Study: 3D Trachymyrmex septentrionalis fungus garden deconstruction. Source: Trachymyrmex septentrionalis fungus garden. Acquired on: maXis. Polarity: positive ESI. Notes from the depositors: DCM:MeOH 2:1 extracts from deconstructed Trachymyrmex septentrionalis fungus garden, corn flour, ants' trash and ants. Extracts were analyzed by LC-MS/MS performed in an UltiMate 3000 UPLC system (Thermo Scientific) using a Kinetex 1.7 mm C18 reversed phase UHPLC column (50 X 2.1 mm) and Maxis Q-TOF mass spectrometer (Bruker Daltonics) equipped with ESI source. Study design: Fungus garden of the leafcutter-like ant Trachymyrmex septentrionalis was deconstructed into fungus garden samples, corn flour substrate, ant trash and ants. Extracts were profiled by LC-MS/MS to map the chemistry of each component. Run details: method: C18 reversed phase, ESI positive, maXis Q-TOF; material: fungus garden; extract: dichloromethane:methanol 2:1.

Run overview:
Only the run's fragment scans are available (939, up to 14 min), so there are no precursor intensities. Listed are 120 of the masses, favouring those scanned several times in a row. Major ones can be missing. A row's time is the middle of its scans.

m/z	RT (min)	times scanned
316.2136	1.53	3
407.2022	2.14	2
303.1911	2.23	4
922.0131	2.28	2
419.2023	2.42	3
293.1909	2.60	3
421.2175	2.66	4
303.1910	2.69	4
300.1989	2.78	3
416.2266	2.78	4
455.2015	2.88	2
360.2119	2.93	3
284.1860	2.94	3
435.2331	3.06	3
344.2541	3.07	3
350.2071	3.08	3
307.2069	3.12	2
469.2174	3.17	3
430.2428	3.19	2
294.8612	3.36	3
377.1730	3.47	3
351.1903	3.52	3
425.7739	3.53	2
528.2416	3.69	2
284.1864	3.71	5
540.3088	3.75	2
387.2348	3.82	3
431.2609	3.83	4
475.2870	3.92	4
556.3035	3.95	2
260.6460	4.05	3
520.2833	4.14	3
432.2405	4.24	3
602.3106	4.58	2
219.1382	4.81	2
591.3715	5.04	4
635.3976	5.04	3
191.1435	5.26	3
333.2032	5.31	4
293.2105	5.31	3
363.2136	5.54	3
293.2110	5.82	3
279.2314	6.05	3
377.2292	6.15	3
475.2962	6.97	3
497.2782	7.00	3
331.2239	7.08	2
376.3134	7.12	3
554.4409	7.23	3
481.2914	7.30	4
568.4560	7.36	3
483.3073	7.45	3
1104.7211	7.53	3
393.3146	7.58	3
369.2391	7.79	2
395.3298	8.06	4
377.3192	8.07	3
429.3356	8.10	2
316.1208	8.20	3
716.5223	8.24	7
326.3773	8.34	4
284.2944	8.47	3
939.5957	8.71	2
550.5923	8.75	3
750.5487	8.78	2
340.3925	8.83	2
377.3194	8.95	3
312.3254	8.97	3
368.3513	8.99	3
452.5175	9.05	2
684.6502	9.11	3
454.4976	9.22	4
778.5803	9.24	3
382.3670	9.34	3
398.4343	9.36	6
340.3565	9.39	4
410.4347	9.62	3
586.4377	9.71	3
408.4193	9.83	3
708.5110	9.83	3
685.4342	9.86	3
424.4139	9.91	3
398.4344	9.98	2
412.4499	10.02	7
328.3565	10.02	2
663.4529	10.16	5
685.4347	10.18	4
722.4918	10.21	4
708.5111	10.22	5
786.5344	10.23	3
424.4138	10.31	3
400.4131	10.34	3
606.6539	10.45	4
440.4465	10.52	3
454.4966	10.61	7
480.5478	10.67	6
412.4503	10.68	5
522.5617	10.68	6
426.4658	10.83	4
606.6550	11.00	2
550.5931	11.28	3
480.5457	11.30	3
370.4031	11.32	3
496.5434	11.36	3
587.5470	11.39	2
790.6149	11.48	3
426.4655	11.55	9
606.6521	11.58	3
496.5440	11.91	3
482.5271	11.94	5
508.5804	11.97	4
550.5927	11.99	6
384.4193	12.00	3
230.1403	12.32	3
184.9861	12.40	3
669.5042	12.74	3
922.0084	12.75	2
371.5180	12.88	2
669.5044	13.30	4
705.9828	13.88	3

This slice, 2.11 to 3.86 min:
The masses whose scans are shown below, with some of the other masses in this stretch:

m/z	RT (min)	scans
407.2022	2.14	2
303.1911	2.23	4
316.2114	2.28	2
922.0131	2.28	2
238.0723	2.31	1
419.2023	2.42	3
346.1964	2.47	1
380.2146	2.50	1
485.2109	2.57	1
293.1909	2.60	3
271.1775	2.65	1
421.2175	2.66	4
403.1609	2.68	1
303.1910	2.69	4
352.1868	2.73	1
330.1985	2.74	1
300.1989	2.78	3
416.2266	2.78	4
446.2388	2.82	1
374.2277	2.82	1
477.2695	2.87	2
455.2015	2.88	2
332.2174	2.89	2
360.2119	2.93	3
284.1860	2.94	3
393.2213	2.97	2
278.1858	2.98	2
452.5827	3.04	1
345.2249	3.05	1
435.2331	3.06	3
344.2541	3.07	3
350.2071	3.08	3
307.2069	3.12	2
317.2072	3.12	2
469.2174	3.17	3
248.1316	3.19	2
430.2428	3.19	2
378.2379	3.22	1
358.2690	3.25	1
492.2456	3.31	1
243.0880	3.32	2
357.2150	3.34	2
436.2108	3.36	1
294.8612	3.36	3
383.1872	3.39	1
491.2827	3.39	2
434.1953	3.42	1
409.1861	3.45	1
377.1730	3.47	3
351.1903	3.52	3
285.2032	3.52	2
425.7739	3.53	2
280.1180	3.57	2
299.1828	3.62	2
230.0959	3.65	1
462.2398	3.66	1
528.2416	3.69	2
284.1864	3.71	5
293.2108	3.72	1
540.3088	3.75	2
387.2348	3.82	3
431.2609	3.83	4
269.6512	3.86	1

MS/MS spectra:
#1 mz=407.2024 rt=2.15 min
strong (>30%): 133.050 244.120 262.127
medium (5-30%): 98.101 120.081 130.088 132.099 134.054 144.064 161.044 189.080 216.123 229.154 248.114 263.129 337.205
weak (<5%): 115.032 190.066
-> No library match. No confident formula. Small ions: 130.088 C6H12NO2+, 120.081 C8H10N+.

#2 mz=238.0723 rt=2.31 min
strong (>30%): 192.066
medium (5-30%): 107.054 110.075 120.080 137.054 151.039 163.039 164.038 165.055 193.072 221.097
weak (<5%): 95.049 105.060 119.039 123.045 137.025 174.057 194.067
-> Ion C11H12NO5+, likely [M+H]+ of C11H11NO5; structure open. Class: Carboxylic acids and derivatives.
Peaks:
- 95.049 C6H7O+
- 120.080 C8H10N+
- 151.039 C8H7O3+
- 163.039 C9H7O3+
- 165.055 C9H9O3+
- 192.066 C10H10NO3+
Structure candidates for C11H11NO5 [M+H]+, most likely first:
- CC(C(=O)O)N1Cc2c(O)cc(O)cc2C1=O (in silico): 0.19
- none of these: 0.81

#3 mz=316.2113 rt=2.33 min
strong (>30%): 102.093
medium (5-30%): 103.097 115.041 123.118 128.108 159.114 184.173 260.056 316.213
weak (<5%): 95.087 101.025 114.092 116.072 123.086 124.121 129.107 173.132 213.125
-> The ion is C16H30NO5+. This scan alone may not settle the call. Some main peaks are unassigned, so the spectrum may be mixed.

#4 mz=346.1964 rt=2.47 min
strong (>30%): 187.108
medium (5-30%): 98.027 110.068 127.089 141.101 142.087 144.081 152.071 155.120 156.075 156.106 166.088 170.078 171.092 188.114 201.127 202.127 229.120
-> Best ion formula, uncertain: C15H28N3O6+. This scan alone may not settle the call.
Peaks:
- 142.087 C7H12NO2+
- 144.081 C10H10N+
- 152.071 C8H10NO2+
- 166.088 C9H12NO2+
- 170.078 C3H12N3O5+
- 171.092 C11H11N2+
- 187.108 C8H15N2O3+
- 201.127 C12H15N3+•
- 229.120 C10H17N2O4+
Structure candidates for C15H27N3O6 [M+H]+, most likely first:
- Asp-Val-Leu, CC(C)CC(NC(=O)C(NC(=O)C(N)CC(=O)O)C(C)C)C(=O)O: 0.10
- Asp-Val-Ile, CCC(C)C(NC(=O)C(NC(=O)C(N)CC(=O)O)C(C)C)C(=O)O: 0.08
- none of these: 0.82

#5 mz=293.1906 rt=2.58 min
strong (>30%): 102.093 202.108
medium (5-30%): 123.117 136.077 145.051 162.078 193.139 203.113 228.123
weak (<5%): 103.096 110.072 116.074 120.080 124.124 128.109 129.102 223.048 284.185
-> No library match. No confident formula. Small ions: 123.117 C9H15+, 102.093 C5H12NO+.

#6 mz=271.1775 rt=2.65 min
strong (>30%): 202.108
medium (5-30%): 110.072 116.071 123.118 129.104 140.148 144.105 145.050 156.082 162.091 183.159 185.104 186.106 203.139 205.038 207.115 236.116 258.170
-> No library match. No confident formula. Small ions: 123.118 C9H15+, 116.071 C5H10NO2+.

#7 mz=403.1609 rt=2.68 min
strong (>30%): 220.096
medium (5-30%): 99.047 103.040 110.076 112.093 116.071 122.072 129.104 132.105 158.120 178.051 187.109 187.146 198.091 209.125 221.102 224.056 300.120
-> Best ion formula, uncertain: C19H23N4O6+.
Peaks:
- 103.040 C4H7O3+
- 116.071 C5H10NO2+
- 122.072 C6H8N3+
- 178.051 C9H8NO3+
- 187.109 C8H15N2O3+
- 198.091 C13H12NO+
- 224.056 C10H10NO5+
- 300.120 C12H18N3O6+

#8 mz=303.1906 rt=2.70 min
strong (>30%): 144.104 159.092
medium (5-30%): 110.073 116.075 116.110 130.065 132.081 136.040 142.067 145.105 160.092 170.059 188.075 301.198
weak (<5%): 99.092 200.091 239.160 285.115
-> Best ion formula, uncertain: C14H27N2O5+. This scan alone may not settle the call. Some main peaks are unassigned, so the spectrum may be mixed.

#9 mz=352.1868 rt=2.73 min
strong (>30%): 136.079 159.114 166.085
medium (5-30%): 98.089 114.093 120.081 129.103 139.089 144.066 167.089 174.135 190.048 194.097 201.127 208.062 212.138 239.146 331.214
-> Best ion formula, uncertain: C17H26N3O5+.
Peaks:
- 114.093 C6H12NO+
- 120.081 C8H10N+
- 129.103 C6H13N2O+
- 144.066 C6H10NO3+
- 159.114 C7H15N2O2+
- 194.097 C14H12N+
- 201.127 C12H15N3+•
- 208.062 C10H10NO4+
Structure candidates for C17H25N3O5 [M+H]+, most likely first:
- Ser-Val-Phe, CC(C)C(NC(=O)C(N)CO)C(=O)NC(Cc1ccccc1)C(=O)O: 0.10
- CCC(NC(=O)C(N)C(C)O)C(=O)NC(Cc1ccccc1)C(=O)O (in silico): 0.05
- CC(C)C(NC(=O)C(O)CN)C(=O)NC(Cc1ccccc1)C(=O)O: 0.03
- none of these: 0.82

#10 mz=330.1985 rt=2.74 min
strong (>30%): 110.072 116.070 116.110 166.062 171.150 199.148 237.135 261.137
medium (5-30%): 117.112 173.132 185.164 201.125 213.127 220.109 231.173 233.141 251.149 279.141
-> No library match. No confident formula. Small ions: 116.070 C5H10NO2+.

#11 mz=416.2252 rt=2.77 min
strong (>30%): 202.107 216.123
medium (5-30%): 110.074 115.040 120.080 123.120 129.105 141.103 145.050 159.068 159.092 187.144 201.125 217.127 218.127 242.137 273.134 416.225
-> Ion C20H34NO8+, likely [M+H]+ of C20H33NO8; structure open. This scan alone may not settle the call.
Peaks:
- 115.040 C5H7O3+
- 120.080 C8H10N+
- 145.050 C6H9O4+
- 159.068 C10H9NO+•
- 202.107 C9H16NO4+
- 216.123 C10H18NO4+
- 273.134 C13H21O6+
- 416.225 C20H34NO8+ (precursor)
Structure candidates for C20H33NO8 [M+H]+, most likely first:
- COC(=O)CCC(=O)OCCN1C(C)(C)CC(OC(=O)CCC(=O)O)CC1(C)C (in silico): 0.14
- none of these: 0.86

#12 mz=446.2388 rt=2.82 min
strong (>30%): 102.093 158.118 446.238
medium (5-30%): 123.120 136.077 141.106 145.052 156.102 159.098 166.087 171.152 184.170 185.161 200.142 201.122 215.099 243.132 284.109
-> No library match. No confident formula. Small ions: 136.077 C8H10NO+, 102.093 C5H12NO+.

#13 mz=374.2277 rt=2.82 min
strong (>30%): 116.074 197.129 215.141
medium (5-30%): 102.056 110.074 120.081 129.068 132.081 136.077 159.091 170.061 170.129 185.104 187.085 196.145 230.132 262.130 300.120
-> Ion C17H32N3O6+, likely [M+H]+ of C17H31N3O6; structure open. This scan alone may not settle the call.
Peaks:
- 102.056 C4H8NO2+
- 120.081 C8H10N+
- 132.081 C9H10N+
- 170.061 C11H8NO+
- 170.129 C8H16N3O+
- 196.145 C10H18N3O+
- 197.129 C10H17N2O2+
- 215.141 C10H19N2O3+
- 230.132 C15H18O2+•
- 262.130 C11H20NO6+

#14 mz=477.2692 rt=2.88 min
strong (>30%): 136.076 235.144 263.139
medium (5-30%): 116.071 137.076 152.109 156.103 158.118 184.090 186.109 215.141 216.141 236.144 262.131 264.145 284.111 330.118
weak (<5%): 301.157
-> Ion C24H37N4O6+, likely [M+H]+ of C24H36N4O6; structure open. Class: Carboxylic acids and derivatives.
Peaks:
- 116.071 C5H10NO2+
- 136.076 C8H10NO+
- 156.103 C8H14NO2+
- 158.118 C8H16NO2+
- 215.141 C10H19N2O3+
- 235.144 C13H19N2O2+
- 236.144 C17H18N+
- 263.139 C14H19N2O3+
- 264.145 C11H22NO6+
- 301.157 C17H21N2O3+
Structure candidates for C24H36N4O6 [M+H]+, most likely first:
- CC(C)C(NC(=O)C(N)Cc1ccc(O)cc1)C(=O)NC(C(=O)N1CCCC1C(=O)O)C(C)C (in silico): 0.19
- none of these: 0.81

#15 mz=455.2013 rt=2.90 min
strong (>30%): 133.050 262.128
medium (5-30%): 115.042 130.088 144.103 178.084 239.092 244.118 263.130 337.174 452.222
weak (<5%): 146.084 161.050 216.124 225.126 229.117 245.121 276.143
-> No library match. No confident formula. Small ions: 144.103 C7H14NO2+, 130.088 C6H12NO2+.

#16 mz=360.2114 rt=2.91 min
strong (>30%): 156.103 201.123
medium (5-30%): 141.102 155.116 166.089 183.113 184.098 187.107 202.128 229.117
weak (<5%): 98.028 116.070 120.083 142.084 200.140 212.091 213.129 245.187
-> Ion C16H30N3O6+, likely [M+H]+ of C16H29N3O6; structure open.
Peaks:
- 156.103 C8H14NO2+
- 183.113 C9H15N2O2+
- 184.098 C9H14NO3+
- 200.140 C9H18N3O2+
- 201.123 C9H17N2O3+
- 213.129 C15H17O+

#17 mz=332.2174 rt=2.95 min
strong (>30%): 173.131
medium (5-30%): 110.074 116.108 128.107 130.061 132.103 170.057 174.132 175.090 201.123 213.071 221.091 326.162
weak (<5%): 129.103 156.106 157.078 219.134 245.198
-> Ion C15H30N3O5+, likely [M+H]+ of C15H29N3O5; structure open. Some main peaks are unassigned, so the spectrum may be mixed.

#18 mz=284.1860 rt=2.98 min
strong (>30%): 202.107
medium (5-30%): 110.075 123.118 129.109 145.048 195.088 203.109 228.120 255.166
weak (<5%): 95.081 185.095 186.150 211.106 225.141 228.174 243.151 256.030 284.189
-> Best ion formula, uncertain: C15H26NO4+. This scan alone may not settle the call.
Peaks:
- 123.118 C9H15+
- 186.150 C10H20NO2+
- 202.107 C9H16NO4+
- 284.189 C15H26NO4+ (precursor)

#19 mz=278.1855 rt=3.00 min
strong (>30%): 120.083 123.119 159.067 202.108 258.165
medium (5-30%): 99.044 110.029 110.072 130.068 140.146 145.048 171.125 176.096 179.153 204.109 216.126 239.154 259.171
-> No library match. No confident formula.

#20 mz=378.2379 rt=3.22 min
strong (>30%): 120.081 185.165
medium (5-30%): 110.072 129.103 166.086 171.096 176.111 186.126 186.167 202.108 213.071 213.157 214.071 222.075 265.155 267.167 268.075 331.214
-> Ion C20H32N3O4+, likely [M+H]+ of C20H31N3O4; structure open.
Peaks:
- 110.072 C5H8N3+
- 120.081 C8H10N+
- 129.103 C6H13N2O+
- 185.165 C10H21N2O+
- 202.108 C9H16NO4+
- 265.155 C14H21N2O3+
Structure candidates for C20H31N3O4 [M+H]+, most likely first:
- Val-Leu-Phe, CC(C)CC(NC(=O)C(N)C(C)C)C(=O)NC(Cc1ccccc1)C(=O)O: 0.15
- Val-Ile-Phe, CCC(C)C(NC(=O)C(N)C(C)C)C(=O)NC(Cc1ccccc1)C(=O)O: 0.13
- Leu-Val-Phe, CC(C)CC(N)C(=O)NC(C(=O)NC(Cc1ccccc1)C(=O)O)C(C)C: 0.09
- Ile-Val-Phe, CCC(C)C(N)C(=O)NC(C(=O)NC(Cc1ccccc1)C(=O)O)C(C)C: 0.08
- none of these: 0.55

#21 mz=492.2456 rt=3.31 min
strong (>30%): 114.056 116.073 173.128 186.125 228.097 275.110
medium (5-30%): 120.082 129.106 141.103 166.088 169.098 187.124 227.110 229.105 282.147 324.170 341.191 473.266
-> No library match. No confident formula. Small ions: 141.103 C7H13N2O+, 120.082 C8H10N+, 114.056 C5H8NO2+. Possible markers: 120.082 (phenylalanine immonium).

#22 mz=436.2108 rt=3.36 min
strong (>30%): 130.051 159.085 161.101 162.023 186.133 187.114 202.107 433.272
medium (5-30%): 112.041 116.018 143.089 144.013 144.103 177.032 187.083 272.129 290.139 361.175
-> Ion C18H34N3O7S+, likely [M+H]+ of C18H33N3O7S; structure open. Class: Carboxylic acids and derivatives.
Peaks:
- 116.018 C4H6NOS+
- 143.089 C8H15S+
- 144.013 C5H6NO2S+
- 144.103 C7H14NO2+
- 159.085 C8H15OS+
- 161.101 C8H17OS+
- 162.023 C5H8NO3S+
- 186.133 C10H20NS+
- 202.107 C9H16NO4+
- 290.139 C16H20NO4+

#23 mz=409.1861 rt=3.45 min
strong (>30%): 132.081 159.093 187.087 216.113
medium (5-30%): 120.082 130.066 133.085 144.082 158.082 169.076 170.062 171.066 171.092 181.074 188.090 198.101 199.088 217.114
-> The ion is C22H25N4O4+.
Peaks:
- 120.082 C8H10N+
- 130.066 C9H8N+
- 132.081 C9H10N+
- 144.082 C10H10N+
- 158.082 C7H12NO3+
- 159.093 C10H11N2+
- 169.076 C11H9N2+
- 171.066 C8H11O4+
- 171.092 C11H11N2+
- 187.087 C11H11N2O+
- 199.088 C12H11N2O+
- 216.113 C12H14N3O+

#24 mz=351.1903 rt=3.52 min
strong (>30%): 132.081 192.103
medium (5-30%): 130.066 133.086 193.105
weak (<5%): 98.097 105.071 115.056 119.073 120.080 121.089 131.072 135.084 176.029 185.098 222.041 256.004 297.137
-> Ion C18H27N2O5+, likely [M+H]+ of C18H26N2O5; structure open. Class: Carboxylic acids and derivatives.
Peaks:
- 130.066 C9H8N+
- 132.081 C9H10N+
- 192.103 C11H14NO2+
Structure candidates for C18H26N2O5 [M+H]+, most likely first:
- CC(C)CC(NC(=O)C(Cc1ccccc1)NCCC(=O)O)C(=O)O: 0.37
- none of these: 0.63

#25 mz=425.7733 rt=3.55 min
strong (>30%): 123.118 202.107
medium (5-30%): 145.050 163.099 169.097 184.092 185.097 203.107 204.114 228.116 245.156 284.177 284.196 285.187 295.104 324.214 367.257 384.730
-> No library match. No confident formula. Small ions: 123.118 C9H15+.

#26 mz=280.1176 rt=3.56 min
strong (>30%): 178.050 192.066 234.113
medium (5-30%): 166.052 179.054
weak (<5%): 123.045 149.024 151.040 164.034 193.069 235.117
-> Ion C14H18NO5+, likely [M+H]+ of C14H17NO5; structure open. Class: Carboxylic acids and derivatives.
Peaks:
- 166.052 C8H8NO3+
- 178.050 C9H8NO3+
- 192.066 C10H10NO3+
- 234.113 C13H16NO3+
Structure candidates for C14H17NO5 [M+H]+, most likely first:
- CC(C)CC(C(=O)O)N1Cc2c(O)cc(O)cc2C1=O (in silico): 0.22
- none of these: 0.78

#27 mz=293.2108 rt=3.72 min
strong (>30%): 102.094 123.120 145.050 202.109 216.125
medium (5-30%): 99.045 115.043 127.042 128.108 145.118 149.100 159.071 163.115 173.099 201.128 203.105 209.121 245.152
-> Best ion formula, uncertain: C18H29O3+. Some main peaks are unassigned, so the spectrum may be mixed.

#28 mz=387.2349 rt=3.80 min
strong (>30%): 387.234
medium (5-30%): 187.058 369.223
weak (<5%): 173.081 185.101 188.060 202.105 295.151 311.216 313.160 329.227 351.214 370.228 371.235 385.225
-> The ion is C18H36NaO7+. This scan alone may not settle the call.

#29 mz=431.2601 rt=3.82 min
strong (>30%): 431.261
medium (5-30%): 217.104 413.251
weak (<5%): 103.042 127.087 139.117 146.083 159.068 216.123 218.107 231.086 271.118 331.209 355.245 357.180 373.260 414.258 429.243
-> Ion C20H40NaO8+, likely [M+Na]+ of C20H40O8; structure open. This scan alone may not settle the call.
Peaks:
- 331.209 C15H32NaO6+
- 355.245 C18H36NaO5+
- 373.260 C20H37O6+
- 413.251 C20H38NaO7+
- 431.261 C20H40NaO8+ (precursor)

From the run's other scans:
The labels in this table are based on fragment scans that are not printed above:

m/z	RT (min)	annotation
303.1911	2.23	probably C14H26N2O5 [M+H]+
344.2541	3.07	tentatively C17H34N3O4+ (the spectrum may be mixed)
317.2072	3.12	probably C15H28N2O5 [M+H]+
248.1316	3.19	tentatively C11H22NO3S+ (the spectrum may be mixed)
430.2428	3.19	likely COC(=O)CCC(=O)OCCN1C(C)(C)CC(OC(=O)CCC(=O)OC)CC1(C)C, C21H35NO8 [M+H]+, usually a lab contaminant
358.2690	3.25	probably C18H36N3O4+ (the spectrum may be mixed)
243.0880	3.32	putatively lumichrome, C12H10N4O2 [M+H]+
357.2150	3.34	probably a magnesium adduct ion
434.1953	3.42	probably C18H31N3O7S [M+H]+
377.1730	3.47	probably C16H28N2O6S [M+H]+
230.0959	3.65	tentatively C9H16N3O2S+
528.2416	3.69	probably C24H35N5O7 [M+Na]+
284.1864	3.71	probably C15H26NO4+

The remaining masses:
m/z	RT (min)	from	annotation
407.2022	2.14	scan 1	unknown
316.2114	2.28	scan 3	probably C16H30NO5+ (the spectrum may be mixed)
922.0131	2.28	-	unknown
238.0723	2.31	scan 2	probably C11H11NO5 [M+H]+
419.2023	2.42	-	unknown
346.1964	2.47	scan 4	tentatively C15H28N3O6+
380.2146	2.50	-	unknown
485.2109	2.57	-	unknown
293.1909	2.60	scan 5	unknown
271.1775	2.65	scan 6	unknown
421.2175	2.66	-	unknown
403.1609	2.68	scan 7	tentatively C19H23N4O6+
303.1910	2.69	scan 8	tentatively C14H27N2O5+ (the spectrum may be mixed)
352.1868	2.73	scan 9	tentatively C17H26N3O5+
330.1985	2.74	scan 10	unknown
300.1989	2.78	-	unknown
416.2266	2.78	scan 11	probably C20H33NO8 [M+H]+
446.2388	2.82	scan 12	unknown
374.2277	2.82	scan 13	probably C17H31N3O6 [M+H]+
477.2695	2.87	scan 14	probably C24H36N4O6 [M+H]+
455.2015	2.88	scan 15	unknown
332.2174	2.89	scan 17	probably C15H29N3O5 [M+H]+ (the spectrum may be mixed)
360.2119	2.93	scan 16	probably C16H29N3O6 [M+H]+
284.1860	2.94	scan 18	tentatively C15H26NO4+
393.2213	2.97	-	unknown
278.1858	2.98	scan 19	unknown
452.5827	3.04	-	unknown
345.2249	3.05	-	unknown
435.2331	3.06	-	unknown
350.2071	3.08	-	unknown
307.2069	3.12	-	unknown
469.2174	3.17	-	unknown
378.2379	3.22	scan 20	probably C20H31N3O4 [M+H]+
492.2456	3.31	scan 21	unknown
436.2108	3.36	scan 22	probably C18H33N3O7S [M+H]+
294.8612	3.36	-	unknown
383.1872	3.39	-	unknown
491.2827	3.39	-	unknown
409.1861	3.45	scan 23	C22H25N4O4+
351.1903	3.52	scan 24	probably C18H26N2O5 [M+H]+
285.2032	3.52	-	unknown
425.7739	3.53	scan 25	unknown
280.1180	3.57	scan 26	probably C14H17NO5 [M+H]+
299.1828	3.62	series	probably an ethoxylated polymer, one of a series 44.026 Da apart in neutral mass
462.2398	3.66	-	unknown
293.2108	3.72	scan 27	tentatively C18H29O3+ (the spectrum may be mixed)
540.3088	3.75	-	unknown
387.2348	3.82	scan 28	probably C18H36NaO7+, in a PEG-type series, so probably a contaminant
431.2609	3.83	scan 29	probably C20H40O8 [M+Na]+, in a PEG-type series, so probably a contaminant
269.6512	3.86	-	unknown